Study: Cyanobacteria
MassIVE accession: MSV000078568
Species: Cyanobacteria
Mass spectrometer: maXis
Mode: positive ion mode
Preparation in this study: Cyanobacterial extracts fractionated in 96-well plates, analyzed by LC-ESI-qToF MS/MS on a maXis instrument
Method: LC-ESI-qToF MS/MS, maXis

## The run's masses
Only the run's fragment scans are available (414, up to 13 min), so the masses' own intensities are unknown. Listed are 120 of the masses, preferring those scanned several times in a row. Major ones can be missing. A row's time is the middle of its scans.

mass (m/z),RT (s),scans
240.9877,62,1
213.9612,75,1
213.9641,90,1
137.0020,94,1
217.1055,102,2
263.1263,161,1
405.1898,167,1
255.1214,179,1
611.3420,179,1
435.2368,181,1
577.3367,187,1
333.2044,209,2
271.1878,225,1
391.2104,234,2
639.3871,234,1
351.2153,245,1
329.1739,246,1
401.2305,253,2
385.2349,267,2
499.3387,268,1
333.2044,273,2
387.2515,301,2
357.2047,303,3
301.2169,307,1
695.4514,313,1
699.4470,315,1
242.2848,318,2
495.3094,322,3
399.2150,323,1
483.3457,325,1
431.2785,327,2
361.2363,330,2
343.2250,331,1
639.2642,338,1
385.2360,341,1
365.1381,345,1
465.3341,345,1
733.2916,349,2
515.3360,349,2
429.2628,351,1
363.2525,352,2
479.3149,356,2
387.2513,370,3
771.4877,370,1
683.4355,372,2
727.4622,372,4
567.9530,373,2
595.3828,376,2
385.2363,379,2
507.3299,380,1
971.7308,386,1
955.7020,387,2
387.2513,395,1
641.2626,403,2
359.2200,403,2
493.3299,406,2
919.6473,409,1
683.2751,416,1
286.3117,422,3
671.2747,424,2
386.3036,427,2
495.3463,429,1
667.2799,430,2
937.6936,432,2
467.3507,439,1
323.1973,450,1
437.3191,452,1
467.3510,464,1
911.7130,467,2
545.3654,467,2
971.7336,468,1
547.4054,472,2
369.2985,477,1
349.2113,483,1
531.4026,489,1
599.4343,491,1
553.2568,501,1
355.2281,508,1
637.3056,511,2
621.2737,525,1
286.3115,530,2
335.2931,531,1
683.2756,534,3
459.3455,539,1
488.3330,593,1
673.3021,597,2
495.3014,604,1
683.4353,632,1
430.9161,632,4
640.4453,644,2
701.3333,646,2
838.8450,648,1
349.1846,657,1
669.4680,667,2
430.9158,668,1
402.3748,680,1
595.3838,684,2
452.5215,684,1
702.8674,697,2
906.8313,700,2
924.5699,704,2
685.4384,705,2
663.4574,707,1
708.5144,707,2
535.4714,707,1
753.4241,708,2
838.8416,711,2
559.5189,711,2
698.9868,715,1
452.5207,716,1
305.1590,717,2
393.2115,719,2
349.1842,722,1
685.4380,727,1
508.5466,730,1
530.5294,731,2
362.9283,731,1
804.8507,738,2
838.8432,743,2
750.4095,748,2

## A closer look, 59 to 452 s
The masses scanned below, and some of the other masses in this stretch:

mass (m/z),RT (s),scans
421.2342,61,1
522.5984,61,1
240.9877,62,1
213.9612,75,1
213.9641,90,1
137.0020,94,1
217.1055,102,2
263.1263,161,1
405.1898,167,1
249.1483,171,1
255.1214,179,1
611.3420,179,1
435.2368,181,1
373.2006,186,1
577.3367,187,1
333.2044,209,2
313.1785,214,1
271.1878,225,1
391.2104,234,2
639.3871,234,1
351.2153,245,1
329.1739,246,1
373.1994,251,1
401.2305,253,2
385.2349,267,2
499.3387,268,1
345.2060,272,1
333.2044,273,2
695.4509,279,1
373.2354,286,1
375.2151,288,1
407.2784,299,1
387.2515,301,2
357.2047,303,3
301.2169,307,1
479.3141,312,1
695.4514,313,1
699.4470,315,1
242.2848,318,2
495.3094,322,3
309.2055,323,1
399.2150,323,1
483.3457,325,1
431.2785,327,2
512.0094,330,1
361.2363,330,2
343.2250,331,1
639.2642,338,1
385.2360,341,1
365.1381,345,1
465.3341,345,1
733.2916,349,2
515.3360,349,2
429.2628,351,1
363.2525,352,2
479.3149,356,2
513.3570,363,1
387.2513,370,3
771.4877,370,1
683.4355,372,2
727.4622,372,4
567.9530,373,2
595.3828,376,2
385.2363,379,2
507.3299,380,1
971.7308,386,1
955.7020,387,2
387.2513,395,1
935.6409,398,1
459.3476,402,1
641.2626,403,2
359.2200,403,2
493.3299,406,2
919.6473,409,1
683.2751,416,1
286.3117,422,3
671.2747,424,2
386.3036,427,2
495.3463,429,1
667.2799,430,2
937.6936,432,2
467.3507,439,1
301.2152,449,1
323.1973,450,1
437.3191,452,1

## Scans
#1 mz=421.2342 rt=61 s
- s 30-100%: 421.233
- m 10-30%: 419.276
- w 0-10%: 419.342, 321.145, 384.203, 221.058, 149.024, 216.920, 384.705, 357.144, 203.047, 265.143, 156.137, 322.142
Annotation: Tentative composition C18H39NaO7P+.

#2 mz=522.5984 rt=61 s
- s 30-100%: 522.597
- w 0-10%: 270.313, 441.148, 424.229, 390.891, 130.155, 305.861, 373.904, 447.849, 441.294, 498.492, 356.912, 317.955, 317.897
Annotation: Tentative composition C36H76N+.

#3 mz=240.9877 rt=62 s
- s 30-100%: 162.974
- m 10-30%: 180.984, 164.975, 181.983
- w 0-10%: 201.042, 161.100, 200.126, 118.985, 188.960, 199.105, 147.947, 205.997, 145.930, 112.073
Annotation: Reads as inorganic or metal-containing ion. This scan alone may not settle the call.

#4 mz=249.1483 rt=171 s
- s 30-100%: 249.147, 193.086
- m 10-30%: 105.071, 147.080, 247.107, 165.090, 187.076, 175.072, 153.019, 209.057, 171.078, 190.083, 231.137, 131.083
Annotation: Ion formula C15H21O3+; adduct and structure open.

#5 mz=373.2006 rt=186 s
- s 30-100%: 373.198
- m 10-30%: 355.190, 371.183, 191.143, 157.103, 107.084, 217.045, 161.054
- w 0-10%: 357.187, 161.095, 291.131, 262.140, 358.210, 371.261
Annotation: Tentative composition C20H30NaO5+. This scan alone may not settle the call.

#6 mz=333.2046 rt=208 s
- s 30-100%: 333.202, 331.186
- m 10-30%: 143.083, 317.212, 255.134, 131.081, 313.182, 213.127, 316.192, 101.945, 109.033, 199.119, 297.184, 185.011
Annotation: Tentative composition C20H29O4+. This scan alone may not settle the call.

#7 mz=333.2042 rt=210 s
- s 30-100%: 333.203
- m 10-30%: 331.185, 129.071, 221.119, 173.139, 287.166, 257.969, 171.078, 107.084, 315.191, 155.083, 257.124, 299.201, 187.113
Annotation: Tentative composition C20H29O4+. This scan alone may not settle the call.

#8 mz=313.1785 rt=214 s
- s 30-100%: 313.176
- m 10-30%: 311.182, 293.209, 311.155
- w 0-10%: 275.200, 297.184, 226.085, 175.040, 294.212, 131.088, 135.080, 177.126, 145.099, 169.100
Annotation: Ion formula C18H26NaO3+; adduct and structure open. Another ion of the same compound would help confirm this.

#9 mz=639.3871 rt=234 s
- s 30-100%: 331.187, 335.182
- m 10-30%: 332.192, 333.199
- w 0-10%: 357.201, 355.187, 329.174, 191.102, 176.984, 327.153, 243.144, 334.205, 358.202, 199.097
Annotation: Tentative composition C36H56NaO8+.
Assigned peaks:
191.102 C10H16NaO2+
327.153 C18H24NaO4+
357.201 C20H30NaO4+

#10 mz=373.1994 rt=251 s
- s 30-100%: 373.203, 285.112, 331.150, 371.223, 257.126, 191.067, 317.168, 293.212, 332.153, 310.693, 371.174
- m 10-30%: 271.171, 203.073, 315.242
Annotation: Tentative composition C20H30NaO5+.
Chance of each structure for C20H30O5 [M+Na]+:
Andrographolide, C=C1CCC2C(C)(CO)C(O)CCC2(C)C1CC=C1C(=O)OCC1O, p=0.25
none of these, p=0.75
Assigned peaks:
191.067 C9H12NaO3+
271.171 C18H23O2+
285.112 C15H18NaO4+
293.212 C18H29O3+
317.168 C17H26NaO4+
331.150 C17H24NaO5+
373.203 precursor

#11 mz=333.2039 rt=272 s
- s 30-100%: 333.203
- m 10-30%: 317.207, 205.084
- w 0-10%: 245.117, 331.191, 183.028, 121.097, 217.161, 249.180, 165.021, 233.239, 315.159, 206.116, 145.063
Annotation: Tentative composition C18H30NaO4+. Another ion of the same compound would help confirm this.

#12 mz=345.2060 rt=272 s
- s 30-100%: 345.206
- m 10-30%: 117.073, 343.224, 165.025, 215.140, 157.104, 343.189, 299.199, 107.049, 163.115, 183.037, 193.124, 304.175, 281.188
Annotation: Tentative composition C21H29O4+.

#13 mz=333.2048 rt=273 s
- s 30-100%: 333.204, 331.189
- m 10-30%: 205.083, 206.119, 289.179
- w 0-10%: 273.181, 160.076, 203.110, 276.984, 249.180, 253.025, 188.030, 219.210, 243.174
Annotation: Tentative composition C18H30NaO4+. Another ion of the same compound would help confirm this.

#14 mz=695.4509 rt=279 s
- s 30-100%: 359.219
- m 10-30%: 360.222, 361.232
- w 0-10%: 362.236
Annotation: Tentative composition C40H64NaO8+.
Assigned peaks:
361.232 C20H34NaO4+

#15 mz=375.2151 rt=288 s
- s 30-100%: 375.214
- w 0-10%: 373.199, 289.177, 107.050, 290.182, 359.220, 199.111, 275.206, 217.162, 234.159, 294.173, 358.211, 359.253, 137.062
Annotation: Tentative composition C20H32NaO5+. Another ion of the same compound would help confirm this.
Assigned peaks:
107.050 C7H7O+
375.214 precursor

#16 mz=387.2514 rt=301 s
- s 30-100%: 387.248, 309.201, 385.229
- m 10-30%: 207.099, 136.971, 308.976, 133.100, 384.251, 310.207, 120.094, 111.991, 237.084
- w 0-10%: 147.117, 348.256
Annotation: Ion formula C22H36NaO4+; adduct and structure open. This scan alone may not settle the call.

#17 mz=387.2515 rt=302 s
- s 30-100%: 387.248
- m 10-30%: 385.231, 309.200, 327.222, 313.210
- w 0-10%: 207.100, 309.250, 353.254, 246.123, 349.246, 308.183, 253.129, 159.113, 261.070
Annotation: Ion formula C22H36NaO4+; adduct and structure open. This scan alone may not settle the call.

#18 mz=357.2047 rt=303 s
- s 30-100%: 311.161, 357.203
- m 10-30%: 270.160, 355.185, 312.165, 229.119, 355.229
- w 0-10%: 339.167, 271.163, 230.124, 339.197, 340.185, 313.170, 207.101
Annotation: Tentative composition C20H30NaO4+. This scan alone may not settle the call.
Assigned peaks:
311.161 C18H24NaO3+
357.203 precursor

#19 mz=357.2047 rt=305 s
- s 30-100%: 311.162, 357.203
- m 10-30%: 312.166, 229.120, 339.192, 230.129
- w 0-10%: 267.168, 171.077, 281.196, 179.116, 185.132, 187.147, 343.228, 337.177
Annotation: Tentative composition C20H30NaO4+. This scan alone may not settle the call.
Assigned peaks:
171.077 C10H12NaO+
185.132 C14H17+
311.162 C18H24NaO3+
339.192 C20H28NaO3+
357.203 precursor

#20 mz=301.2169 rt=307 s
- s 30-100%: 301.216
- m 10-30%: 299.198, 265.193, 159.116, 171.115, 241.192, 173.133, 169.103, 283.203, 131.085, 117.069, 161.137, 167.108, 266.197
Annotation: Tentative composition C20H29O2+.

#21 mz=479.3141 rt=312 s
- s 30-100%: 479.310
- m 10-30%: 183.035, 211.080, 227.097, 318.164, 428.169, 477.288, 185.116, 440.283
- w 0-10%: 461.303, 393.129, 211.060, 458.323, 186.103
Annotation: Tentative composition C24H48O7P+. Another ion of the same compound would help confirm this.

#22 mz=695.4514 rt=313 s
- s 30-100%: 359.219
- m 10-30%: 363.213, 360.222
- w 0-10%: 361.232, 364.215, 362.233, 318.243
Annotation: Tentative composition C40H64NaO8+.
Assigned peaks:
361.232 C20H34NaO4+

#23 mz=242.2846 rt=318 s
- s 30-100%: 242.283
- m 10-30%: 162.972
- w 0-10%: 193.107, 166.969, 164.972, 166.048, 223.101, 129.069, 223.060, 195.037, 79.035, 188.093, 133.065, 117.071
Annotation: Tentative composition C16H36N+. This scan alone may not settle the call.

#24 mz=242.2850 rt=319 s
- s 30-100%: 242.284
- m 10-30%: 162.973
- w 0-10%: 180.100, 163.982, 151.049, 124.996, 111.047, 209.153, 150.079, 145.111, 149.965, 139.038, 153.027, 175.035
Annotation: Tentative composition C16H36N+. This scan alone may not settle the call.

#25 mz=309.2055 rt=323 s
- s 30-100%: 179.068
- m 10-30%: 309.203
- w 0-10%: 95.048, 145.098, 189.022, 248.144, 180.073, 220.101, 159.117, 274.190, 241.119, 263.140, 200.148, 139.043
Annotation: Ion C16H30NaO4+, likely [M+Na]+ of C16H30O4; structure open. This scan alone may not settle the call.
Assigned peaks:
159.117 C12H15+
179.068 C8H12NaO3+
309.203 precursor

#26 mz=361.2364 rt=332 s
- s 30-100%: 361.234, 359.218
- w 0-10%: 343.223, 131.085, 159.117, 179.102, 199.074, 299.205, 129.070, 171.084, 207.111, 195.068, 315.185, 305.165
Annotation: Tentative composition C22H33O4+. This scan alone may not settle the call.

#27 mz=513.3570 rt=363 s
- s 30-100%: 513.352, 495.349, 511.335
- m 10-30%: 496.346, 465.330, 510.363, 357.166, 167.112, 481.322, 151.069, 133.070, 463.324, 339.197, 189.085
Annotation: Tentative composition C30H50NaO5+.

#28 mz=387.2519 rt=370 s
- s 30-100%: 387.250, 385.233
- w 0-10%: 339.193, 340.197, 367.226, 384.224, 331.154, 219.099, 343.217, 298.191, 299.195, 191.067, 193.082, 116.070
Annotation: Tentative composition C24H35O4+. This scan alone may not settle the call.

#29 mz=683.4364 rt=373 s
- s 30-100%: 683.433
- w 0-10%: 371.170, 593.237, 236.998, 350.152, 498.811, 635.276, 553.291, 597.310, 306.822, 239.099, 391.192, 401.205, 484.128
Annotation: Tentative composition C35H64NaO11+. Another ion of the same compound would help confirm this.

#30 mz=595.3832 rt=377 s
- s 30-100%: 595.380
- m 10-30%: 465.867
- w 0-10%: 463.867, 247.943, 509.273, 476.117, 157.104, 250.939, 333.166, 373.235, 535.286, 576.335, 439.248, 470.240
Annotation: Tentative composition C31H56NaO9+. Another ion of the same compound would help confirm this.

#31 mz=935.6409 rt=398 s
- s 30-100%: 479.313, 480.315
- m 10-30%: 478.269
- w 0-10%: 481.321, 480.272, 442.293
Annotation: Tentative composition C58H88NaO8+.

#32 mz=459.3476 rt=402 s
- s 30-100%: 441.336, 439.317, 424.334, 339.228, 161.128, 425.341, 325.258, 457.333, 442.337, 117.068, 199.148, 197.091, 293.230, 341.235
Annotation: Tentative composition C29H47O4+.

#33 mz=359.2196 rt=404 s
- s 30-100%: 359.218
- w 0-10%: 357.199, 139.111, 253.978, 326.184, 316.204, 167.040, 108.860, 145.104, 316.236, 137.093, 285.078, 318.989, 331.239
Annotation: Ion formula C20H32NaO4+; adduct and structure open. This scan alone may not settle the call.

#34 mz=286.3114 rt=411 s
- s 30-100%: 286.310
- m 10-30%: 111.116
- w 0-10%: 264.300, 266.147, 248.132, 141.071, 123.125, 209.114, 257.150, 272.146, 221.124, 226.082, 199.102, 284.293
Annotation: Tentative composition C18H40NO+. This scan alone may not settle the call.

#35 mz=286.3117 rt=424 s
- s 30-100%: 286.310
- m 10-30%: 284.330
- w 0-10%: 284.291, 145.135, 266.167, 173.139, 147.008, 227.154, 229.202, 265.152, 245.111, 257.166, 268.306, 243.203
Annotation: Ion formula C18H40NO+; adduct and structure open. This scan alone may not settle the call.

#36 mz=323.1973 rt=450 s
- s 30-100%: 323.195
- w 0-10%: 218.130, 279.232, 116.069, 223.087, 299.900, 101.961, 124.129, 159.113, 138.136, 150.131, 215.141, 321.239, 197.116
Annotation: Tentative composition C20H28NaO2+. Another ion of the same compound would help confirm this.

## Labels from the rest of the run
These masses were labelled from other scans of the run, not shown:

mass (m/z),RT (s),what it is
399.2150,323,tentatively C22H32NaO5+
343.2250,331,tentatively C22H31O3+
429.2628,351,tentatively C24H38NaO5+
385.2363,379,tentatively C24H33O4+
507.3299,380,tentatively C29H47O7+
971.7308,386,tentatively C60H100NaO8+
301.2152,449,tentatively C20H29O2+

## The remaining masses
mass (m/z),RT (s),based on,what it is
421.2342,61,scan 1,tentatively C18H39NaO7P+
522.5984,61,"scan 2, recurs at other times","tentatively C36H76N+ (perhaps background, or a peak's tail)"
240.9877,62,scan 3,probably an inorganic or metal-containing ion
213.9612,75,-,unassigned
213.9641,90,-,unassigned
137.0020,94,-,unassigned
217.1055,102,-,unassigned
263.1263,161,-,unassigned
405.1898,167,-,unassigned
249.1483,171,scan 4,probably C15H21O3+
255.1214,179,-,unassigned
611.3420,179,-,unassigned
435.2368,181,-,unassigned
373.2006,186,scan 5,tentatively C20H30NaO5+
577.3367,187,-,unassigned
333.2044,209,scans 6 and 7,tentatively C20H29O4+
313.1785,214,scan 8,probably C18H26NaO3+
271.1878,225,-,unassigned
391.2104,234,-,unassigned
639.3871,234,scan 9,tentatively C36H56NaO8+
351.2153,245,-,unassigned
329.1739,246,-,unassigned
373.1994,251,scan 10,tentatively C20H30NaO5+
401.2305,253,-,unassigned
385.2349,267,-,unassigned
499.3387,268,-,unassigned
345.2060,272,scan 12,tentatively C21H29O4+
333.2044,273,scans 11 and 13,tentatively C18H30NaO4+
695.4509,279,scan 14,tentatively C40H64NaO8+
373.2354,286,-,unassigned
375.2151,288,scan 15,tentatively C20H32NaO5+
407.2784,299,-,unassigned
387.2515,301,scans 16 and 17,probably C22H36NaO4+
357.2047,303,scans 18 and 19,tentatively C20H30NaO4+
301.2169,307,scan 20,tentatively C20H29O2+
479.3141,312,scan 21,tentatively C24H48O7P+
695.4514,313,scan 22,tentatively C40H64NaO8+
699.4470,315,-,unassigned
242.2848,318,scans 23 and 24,tentatively C16H36N+
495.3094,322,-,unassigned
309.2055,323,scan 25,probably C16H30O4 [M+Na]+
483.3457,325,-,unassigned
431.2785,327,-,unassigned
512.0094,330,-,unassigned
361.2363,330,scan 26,tentatively C22H33O4+
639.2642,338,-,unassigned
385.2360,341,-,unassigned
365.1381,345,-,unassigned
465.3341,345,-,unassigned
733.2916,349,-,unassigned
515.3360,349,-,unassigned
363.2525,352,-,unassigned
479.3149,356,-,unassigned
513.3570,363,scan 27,tentatively C30H50NaO5+
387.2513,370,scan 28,tentatively C24H35O4+
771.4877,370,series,"likely a PEG-type polymer or detergent, in a series 44.026 Da apart in neutral mass"
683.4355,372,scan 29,"tentatively C35H64NaO11+, in a PEG-type series, so probably a contaminant"
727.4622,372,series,"likely a PEG-type polymer or detergent, in a series 44.026 Da apart in neutral mass"
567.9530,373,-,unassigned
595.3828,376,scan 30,"tentatively C31H56NaO9+, in a PEG-type series, so probably a contaminant"
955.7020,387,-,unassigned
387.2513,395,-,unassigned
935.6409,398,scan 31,tentatively C58H88NaO8+
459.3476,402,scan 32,tentatively C29H47O4+
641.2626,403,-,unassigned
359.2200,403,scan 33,probably C20H32NaO4+
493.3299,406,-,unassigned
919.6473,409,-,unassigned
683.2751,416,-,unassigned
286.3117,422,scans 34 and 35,tentatively C18H40NO+
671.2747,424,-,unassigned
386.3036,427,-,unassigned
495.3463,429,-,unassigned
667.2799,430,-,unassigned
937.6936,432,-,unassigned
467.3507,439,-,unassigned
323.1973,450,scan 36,tentatively C20H28NaO2+
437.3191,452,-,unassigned